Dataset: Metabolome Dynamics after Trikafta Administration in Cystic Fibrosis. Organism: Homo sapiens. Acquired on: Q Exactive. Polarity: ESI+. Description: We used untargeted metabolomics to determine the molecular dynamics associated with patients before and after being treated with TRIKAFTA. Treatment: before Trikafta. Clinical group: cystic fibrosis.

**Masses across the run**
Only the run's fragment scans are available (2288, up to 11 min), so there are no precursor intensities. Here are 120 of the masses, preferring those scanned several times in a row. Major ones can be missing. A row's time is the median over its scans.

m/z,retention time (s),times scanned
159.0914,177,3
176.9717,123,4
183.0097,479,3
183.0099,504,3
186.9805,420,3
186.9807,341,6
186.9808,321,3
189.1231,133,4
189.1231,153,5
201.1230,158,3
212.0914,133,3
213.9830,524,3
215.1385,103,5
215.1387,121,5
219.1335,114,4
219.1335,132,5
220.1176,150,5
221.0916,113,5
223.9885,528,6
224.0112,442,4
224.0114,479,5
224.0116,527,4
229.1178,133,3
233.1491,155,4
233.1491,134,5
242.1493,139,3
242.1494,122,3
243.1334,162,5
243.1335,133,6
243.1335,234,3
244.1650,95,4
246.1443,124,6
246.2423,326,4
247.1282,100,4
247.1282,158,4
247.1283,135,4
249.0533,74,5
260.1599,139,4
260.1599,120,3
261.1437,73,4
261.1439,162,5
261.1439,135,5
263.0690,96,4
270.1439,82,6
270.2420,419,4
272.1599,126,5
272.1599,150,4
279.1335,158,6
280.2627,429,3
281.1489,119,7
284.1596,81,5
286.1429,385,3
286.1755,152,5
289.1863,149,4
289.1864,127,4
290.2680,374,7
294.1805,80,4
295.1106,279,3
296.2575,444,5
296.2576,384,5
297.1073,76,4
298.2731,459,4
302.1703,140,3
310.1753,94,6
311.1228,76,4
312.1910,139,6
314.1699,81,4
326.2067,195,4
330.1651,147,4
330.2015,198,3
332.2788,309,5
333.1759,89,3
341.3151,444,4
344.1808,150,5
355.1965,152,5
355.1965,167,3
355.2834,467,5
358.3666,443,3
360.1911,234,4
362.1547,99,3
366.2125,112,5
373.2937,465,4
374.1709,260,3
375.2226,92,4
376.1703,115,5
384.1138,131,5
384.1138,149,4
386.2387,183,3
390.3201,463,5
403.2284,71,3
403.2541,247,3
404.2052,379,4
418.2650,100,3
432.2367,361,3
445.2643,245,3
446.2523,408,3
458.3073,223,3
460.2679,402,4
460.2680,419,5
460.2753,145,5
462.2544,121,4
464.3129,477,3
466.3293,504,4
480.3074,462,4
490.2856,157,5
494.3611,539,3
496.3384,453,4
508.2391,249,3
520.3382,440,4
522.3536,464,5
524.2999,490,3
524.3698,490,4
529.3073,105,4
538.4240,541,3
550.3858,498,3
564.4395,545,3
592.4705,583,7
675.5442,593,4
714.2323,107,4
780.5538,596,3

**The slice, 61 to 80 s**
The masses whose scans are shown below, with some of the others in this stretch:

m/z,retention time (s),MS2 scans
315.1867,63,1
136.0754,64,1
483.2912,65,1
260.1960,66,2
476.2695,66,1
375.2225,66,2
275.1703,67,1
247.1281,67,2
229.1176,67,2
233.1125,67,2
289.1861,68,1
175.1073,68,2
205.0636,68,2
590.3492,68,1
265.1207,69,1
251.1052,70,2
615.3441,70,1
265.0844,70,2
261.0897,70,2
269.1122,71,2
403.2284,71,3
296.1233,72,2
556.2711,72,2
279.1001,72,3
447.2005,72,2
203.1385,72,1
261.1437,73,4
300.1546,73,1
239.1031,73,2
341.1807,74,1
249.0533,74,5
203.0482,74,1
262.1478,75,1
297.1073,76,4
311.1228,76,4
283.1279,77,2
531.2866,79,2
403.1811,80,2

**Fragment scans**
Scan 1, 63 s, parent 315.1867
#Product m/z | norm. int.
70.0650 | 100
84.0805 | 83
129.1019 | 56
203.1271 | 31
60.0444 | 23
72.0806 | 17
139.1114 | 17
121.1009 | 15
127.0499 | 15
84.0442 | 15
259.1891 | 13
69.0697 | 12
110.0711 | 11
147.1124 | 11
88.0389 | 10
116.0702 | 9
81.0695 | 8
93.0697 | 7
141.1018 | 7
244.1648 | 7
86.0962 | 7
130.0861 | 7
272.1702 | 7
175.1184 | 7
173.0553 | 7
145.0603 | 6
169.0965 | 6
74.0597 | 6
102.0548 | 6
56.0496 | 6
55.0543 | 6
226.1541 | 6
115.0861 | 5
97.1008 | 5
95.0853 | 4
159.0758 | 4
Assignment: Fragments with one fitting formula: 147.1124 C6H15N2O2+, 130.0861 C6H12NO2+, 129.1019 C6H13N2O+, 121.1009 C9H13+, 116.0702 C5H10NO2+, 115.0861 C5H11N2O+, 110.0711 C5H8N3+, 102.0548 C4H8NO2+, 93.0697 C7H9+, 88.0389 C3H6NO2+, 86.0962 C5H12N+, 84.0805 C5H10N+, 84.0442 C4H6NO+, 81.0695 C6H9+, 74.0597 C3H8NO+, 72.0806 C4H10N+, 70.0650 C4H8N+, 69.0697 C5H9+, 60.0444 C2H6NO+, 56.0496 C3H6N+, 55.0543 C4H7+. Possible markers: 84.0805 (lysine or pipecolate immonium), 70.0650 (proline immonium).

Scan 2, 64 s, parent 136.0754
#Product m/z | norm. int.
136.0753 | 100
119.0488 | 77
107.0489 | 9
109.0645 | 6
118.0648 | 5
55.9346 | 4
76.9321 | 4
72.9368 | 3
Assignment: Composition C8H10NO+; not identified further. May be an in-source fragment. Confidence 0.99.
Peak assignments: 107.0489 C7H7O+ loss of CH3N; 109.0645 C7H9O+ loss of HCN; 118.0648 C8H8N+ loss of H2O; 119.0488 C8H7O+ loss of NH3; 136.0753 precursor

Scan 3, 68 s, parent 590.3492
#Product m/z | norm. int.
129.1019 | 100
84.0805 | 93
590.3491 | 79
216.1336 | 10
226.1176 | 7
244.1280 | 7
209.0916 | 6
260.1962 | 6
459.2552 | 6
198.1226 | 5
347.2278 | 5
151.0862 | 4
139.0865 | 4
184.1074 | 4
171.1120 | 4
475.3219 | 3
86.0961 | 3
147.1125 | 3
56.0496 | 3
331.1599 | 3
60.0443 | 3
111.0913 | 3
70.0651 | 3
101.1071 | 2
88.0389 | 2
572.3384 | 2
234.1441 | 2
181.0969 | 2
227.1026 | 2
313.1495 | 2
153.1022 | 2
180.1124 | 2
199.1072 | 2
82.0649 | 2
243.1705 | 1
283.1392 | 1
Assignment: C25H48N7O9+; most likely C25H47N7O9 as [M+H]+. No structure assigned. Confidence 1.00. Likely class: Polypeptides.
Peak assignments: 84.0805 C5H10N+; 129.1019 C6H13N2O+; 198.1226 C9H16N3O2+; 209.0916 C10H13N2O3+; 216.1336 C9H18N3O3+; 226.1176 C10H16N3O3+; 244.1280 C10H18N3O4+; 260.1962 C12H26N3O3+; 347.2278 C15H31N4O5+; 459.2552 C19H35N6O7+; 590.3491 precursor

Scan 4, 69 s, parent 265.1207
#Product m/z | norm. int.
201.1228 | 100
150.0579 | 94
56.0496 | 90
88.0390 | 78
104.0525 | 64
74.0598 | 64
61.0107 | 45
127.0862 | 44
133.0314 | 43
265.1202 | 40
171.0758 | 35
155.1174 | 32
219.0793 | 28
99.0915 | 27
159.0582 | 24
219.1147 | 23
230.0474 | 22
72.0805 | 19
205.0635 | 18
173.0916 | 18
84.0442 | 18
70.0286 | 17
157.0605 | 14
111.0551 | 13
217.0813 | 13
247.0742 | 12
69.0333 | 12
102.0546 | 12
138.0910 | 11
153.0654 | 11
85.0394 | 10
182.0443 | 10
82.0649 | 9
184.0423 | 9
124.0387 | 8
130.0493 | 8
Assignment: C10H21N2O4S+; most likely C10H20N2O4S as [M+H]+. No structure assigned. Confidence 0.96.
Structure candidates for C10H20N2O4S [M+H]+, most likely first: CC(C)C(NC(=O)C(N)CCS(C)=O)C(=O)O (in silico) 8%; CC(C)C(N)C(=O)NC(CC[S+](C)[O-])C(=O)O 3%; none of these 89%
Peak assignments: 56.0496 C3H6N+; 61.0107 C2H5S+; 69.0333 C4H5O+; 70.0286 C3H4NO+; 72.0805 C4H10N+; 74.0598 C3H8NO+; 82.0649 C5H8N+; 84.0442 C4H6NO+; 85.0394 C3H5N2O+; 88.0390 C3H6NO2+; 99.0915 C5H11N2+; 102.0546 C4H8NO2+; 104.0525 C4H10NS+; 111.0551 C5H7N2O+; 124.0387 C6H6NO2+; 127.0862 C6H11N2O+; 130.0493 C5H8NO3+; 133.0314 C5H9O2S+; 138.0910 C8H12NO+; 150.0579 C5H12NO2S+; 153.0654 C7H9N2O2+; 155.1174 C8H15N2O+; 157.0605 C6H9N2O3+; 159.0582 C6H11N2OS+; 171.0758 C7H11N2O3+; 173.0916 C7H13N2O3+ loss of C3H8OS; 184.0423 C8H10NO2S+; 201.1228 C9H17N2O3+ loss of CH4OS; 205.0635 C7H13N2O3S+ loss of C3H8O; 219.0793 C8H15N2O3S+ loss of C2H6O; 219.1147 C9H19N2O2S+ loss of CH2O2; 265.1202 precursor

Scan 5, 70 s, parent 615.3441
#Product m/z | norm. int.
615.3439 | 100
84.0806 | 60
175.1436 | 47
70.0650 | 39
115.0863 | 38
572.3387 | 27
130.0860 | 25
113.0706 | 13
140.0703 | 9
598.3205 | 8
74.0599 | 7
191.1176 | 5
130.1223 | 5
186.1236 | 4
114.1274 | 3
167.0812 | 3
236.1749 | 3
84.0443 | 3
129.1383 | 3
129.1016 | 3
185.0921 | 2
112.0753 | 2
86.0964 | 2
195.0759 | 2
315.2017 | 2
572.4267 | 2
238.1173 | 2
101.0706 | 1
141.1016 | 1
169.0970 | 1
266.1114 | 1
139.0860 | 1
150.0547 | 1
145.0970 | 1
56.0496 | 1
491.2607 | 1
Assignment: C26H47N8O9+; most likely C26H46N8O9 as [M+H]+. No structure assigned. Confidence 0.94.
Peak assignments: 70.0650 C4H8N+; 74.0599 C3H8NO+; 84.0443 C4H6NO+; 84.0806 C5H10N+; 113.0706 C5H9N2O+; 114.1274 C7H16N+; 115.0863 C5H11N2O+; 129.1016 C6H13N2O+; 129.1383 C7H17N2+; 130.0860 C6H12NO2+; 130.1223 C7H16NO+; 140.0703 C7H10NO2+; 167.0812 C8H11N2O2+; 175.1436 C8H19N2O2+; 185.0921 C8H13N2O3+; 186.1236 C8H16N3O2+; 191.1176 C11H15N2O+; 236.1749 C13H22N3O+; 572.3387 C25H46N7O8+ loss of HNCO; 598.3205 C26H44N7O9+ loss of NH3; 615.3439 precursor

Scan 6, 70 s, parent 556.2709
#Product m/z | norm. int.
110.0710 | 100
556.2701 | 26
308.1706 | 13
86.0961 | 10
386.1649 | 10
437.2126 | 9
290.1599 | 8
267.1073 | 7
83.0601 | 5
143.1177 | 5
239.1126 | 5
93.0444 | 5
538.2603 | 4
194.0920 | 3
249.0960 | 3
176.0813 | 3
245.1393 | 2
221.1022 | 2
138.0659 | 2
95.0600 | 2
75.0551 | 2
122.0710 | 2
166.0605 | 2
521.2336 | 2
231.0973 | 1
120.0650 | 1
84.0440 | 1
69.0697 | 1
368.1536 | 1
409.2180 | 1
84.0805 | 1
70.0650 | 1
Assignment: C23H38N7O9+; most likely C23H37N7O9 as [M+H]+. No structure assigned. Confidence 1.00.
Peak assignments: 83.0601 C4H7N2+; 86.0961 C5H12N+; 93.0444 C5H5N2+; 110.0710 C5H8N3+; 143.1177 C7H15N2O+; 386.1649 C15H24N5O7+; 437.2126 C19H29N6O6+; 556.2701 precursor

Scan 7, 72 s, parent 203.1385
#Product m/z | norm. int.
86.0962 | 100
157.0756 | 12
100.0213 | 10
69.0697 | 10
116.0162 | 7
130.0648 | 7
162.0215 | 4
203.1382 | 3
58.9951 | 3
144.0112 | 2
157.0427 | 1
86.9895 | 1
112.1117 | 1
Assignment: C9H19N2O3+; most likely C9H18N2O3 as [M+H]+. No structure assigned. A better scan would help confirm this. Confidence 0.81.
Structure candidates for C9H18N2O3 [M+H]+, most likely first: Leu-ala, CC(C)CC(N)C(=O)NC(C)C(=O)O 35%; Ala-Ile, CCC(C)C(NC(=O)C(C)N)C(=O)O 7%; H-ile-ala-oh, CCC(C)C(N)C(=O)NC(C)C(=O)O 5%; Ala-Leu, CC(C)CC(NC(=O)C(C)N)C(=O)O 3%; 2-[[(2S)-2-aminohexanoyl]amino]propanoic acid, CCCCC(N)C(=O)NC(C)C(=O)O 3%; none of these 47%
Peak assignments: 69.0697 C5H9+; 86.0962 C5H12N+; 203.1382 precursor

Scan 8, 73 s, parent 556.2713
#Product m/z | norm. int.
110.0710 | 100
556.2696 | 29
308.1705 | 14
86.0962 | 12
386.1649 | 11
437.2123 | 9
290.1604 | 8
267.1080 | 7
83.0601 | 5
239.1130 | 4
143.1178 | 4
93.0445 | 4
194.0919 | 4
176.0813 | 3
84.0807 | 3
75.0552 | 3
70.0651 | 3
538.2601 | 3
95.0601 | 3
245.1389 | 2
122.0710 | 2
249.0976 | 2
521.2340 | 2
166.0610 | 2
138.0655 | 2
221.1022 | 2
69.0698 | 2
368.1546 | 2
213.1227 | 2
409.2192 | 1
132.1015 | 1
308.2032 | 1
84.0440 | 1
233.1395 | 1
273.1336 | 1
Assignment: C23H38N7O9+; most likely C23H37N7O9 as [M+H]+. No structure assigned. Confidence 1.00.
Peak assignments: 83.0601 C4H7N2+; 86.0962 C5H12N+; 93.0445 C5H5N2+; 110.0710 C5H8N3+; 143.1178 C7H15N2O+; 239.1130 C10H15N4O3+; 267.1080 C11H15N4O4+; 290.1604 C14H20N5O2+; 386.1649 C15H24N5O7+; 437.2123 C19H29N6O6+; 556.2696 precursor

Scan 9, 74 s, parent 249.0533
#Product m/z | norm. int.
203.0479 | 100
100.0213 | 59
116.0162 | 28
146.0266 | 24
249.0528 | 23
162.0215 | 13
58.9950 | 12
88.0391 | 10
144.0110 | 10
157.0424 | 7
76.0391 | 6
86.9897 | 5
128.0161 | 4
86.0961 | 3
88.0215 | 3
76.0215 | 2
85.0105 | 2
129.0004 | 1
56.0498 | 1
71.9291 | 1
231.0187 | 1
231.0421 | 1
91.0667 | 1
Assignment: C8H13N2O5S+; most likely C8H12N2O5S as [M+H]+. No structure assigned. Confidence 0.99.
Structure candidates for C8H12N2O5S [M+H]+, most likely first: CC1(C(=O)O)NC(C(=O)NCC(=O)O)CS1 (in silico) 17%; O=C(O)CNC(=O)C1CSCC(C(=O)O)N1 (in silico) 3%; none of these 80%
Peak assignments: 58.9950 C2H3S+; 76.0391 C2H6NO2+; 86.9897 C3H3OS+; 88.0391 C3H6NO2+; 100.0213 C4H6NS+; 116.0162 C4H6NOS+; 128.0161 C5H6NOS+; 144.0110 C5H6NO2S+; 146.0266 C5H8NO2S+; 157.0424 C6H9N2OS+ loss of C2H4O4; 162.0215 C5H8NO3S+ loss of C3H5NO2; 203.0479 C7H11N2O3S+ loss of CH2O2; 249.0528 precursor

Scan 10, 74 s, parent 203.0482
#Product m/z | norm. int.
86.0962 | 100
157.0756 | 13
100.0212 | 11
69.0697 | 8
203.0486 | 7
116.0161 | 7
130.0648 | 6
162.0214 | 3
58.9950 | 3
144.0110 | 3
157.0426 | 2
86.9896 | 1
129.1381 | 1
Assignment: Composition C7H11N2O3S+; not identified further. May be an in-source fragment. Some main peaks are unassigned, so the spectrum may be mixed.

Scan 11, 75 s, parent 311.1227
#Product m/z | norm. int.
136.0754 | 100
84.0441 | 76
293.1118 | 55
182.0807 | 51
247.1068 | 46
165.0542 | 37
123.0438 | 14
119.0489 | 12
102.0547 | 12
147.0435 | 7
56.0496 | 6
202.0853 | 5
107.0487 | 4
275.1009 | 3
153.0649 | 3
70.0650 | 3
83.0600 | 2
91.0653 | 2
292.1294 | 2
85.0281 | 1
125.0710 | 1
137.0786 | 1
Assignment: alpha-Glutamyl-Tyrosine, C14H18N2O6, [M+H]+, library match (level 2). SMILES NC(CCC(=O)O)C(O)=NC(Cc1ccc(O)cc1)C(=O)O.
Peak assignments: 84.0441 C4H6NO+; 102.0547 C4H8NO2+ (piece *C(N)CCC(=O)O); 136.0754 C8H10NO+ tyrosine immonium; 153.0649 C7H9N2O2+; 165.0542 C9H9O3+ (piece *C(Cc1ccc(O)cc1)C(=O)O); 182.0807 C9H12NO3+; 202.0853 C12H12NO2+; 247.1068 C13H15N2O3+ loss of CH2O2 + H2O; 293.1118 C14H17N2O5+ loss of H2O

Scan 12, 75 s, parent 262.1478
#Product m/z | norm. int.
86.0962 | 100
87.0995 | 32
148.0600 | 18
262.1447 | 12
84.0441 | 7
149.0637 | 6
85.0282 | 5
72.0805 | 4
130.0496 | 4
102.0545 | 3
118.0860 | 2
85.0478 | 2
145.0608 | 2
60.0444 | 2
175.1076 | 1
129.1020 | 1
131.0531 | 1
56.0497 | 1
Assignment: Fragments with one fitting formula: 86.0962 C5H12N+, 85.0282 C4H5O2+, 84.0441 C4H6NO+. Possible markers: 86.0962 (leucine or isoleucine immonium).

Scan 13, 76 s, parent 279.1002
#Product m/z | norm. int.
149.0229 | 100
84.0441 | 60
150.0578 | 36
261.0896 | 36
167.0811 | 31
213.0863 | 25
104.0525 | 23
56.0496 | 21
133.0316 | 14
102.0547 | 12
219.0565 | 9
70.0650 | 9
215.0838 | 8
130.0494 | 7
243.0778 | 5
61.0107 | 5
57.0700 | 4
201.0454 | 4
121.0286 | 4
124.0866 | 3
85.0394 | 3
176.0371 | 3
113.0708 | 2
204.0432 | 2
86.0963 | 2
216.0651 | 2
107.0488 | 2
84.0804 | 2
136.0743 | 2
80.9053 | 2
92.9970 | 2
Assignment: Composition C10H19N2O5S+; not identified further. Confidence 1.00.
Peak assignments: 56.0496 C3H6N+; 57.0700 C4H9+; 61.0107 C2H5S+; 70.0650 C4H8N+; 84.0441 C4H6NO+; 102.0547 C4H8NO2+; 104.0525 C4H10NS+; 130.0494 C5H8NO3+; 133.0316 C5H9O2S+; 149.0229 C8H5O3+; 150.0578 C5H12NO2S+; 167.0811 C8H11N2O2+; 213.0863 C9H13N2O4+; 215.0838 C9H15N2O2S+ loss of CH2O2 + H2O; 261.0896 C10H17N2O4S+ loss of H2O

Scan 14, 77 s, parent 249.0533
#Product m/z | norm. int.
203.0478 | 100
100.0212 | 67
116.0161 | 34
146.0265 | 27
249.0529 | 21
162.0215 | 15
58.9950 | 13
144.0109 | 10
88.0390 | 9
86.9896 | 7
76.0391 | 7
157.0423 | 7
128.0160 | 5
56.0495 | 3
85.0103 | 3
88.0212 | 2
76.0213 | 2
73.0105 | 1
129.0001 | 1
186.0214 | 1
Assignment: C8H13N2O5S+; most likely C8H12N2O5S as [M+H]+. No structure assigned. Confidence 0.99. Likely class: Carboxylic acids and derivatives.
Structure candidates for C8H12N2O5S [M+H]+, most likely first: CC1(C(=O)O)NC(C(=O)NCC(=O)O)CS1 (in silico) 17%; O=C(O)CNC(=O)C1CSCC(C(=O)O)N1 (in silico) 3%; none of these 80%
Peak assignments: 58.9950 C2H3S+; 76.0391 C2H6NO2+; 86.9896 C3H3OS+; 88.0390 C3H6NO2+; 100.0212 C4H6NS+; 116.0161 C4H6NOS+; 128.0160 C5H6NOS+; 144.0109 C5H6NO2S+; 146.0265 C5H8NO2S+; 157.0423 C6H9N2OS+ loss of C2H4O4; 162.0215 C5H8NO3S+ loss of C3H5NO2; 203.0478 C7H11N2O3S+ loss of CH2O2; 249.0529 precursor

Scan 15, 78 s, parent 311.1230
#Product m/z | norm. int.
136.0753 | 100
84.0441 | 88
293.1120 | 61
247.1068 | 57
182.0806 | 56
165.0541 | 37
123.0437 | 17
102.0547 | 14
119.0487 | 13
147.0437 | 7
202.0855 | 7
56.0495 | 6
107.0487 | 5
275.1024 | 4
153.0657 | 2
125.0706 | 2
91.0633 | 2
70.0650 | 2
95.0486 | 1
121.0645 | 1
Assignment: [M+H]+, C14H18N2O6, NC(CCC(=O)O)C(O)=NC(Cc1ccc(O)cc1)C(=O)O, alpha-Glutamyl-Tyrosine [level 2] Stereochemistry is not determined.
Peak assignments: 84.0441 C4H6NO+; 102.0547 C4H8NO2+ (piece *C(N)CCC(=O)O); 136.0753 C8H10NO+ tyrosine immonium; 153.0657 C7H9N2O2+; 165.0541 C9H9O3+ (piece *C(Cc1ccc(O)cc1)C(=O)O); 182.0806 C9H12NO3+; 202.0855 C12H12NO2+; 247.1068 C13H15N2O3+ loss of CH2O2 + H2O; 293.1120 C14H17N2O5+ loss of H2O

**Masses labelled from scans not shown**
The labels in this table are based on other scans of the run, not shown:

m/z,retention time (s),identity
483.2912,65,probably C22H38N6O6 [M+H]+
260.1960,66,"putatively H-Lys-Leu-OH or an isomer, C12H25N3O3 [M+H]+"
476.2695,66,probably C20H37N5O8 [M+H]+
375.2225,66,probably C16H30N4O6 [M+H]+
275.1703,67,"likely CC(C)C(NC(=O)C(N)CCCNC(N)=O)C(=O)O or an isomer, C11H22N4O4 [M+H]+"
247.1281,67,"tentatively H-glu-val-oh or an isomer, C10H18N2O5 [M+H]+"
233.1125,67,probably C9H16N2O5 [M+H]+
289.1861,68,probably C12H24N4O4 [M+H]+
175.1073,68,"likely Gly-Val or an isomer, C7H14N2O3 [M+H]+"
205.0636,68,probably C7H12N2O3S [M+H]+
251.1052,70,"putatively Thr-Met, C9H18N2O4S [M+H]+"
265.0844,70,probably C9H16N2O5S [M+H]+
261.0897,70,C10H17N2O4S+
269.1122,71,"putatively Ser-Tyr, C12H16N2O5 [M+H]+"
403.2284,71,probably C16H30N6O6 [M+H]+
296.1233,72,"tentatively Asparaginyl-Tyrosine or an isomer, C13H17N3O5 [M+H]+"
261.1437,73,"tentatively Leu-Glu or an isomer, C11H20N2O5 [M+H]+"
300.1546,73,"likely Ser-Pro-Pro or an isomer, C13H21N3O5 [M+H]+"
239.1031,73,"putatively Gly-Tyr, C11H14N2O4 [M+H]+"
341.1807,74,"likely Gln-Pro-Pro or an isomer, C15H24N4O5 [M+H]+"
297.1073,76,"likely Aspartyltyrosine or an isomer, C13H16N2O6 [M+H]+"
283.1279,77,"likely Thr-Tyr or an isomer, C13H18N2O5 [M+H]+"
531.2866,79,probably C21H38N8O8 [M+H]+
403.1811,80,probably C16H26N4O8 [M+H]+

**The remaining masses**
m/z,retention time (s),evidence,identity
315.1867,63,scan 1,unlabelled
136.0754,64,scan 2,C8H10NO+
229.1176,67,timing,probably [M+H-H2O]+ of the molecule that gives 247.1281 (tentatively H-glu-val-oh or an isomer)
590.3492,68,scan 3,probably C25H47N7O9 [M+H]+
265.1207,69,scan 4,probably C10H20N2O4S [M+H]+
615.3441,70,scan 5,probably C26H46N8O9 [M+H]+
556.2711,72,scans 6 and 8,probably C23H37N7O9 [M+H]+
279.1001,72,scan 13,C10H19N2O5S+
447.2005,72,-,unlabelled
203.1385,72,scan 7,probably C9H18N2O3 [M+H]+
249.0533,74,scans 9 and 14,probably C8H12N2O5S [M+H]+
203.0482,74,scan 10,probably C7H11N2O3S+ (the spectrum may be mixed)
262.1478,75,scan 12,unlabelled
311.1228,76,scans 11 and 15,"putatively alpha-Glutamyl-Tyrosine, C14H18N2O6 [M+H]+"

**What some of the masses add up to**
- At 67 s, 2 masses probably come from one molecule, tentatively H-glu-val-oh or an isomer (C10H18N2O5): 247.1281 [M+H]+ and 229.1176 [M+H-H2O]+.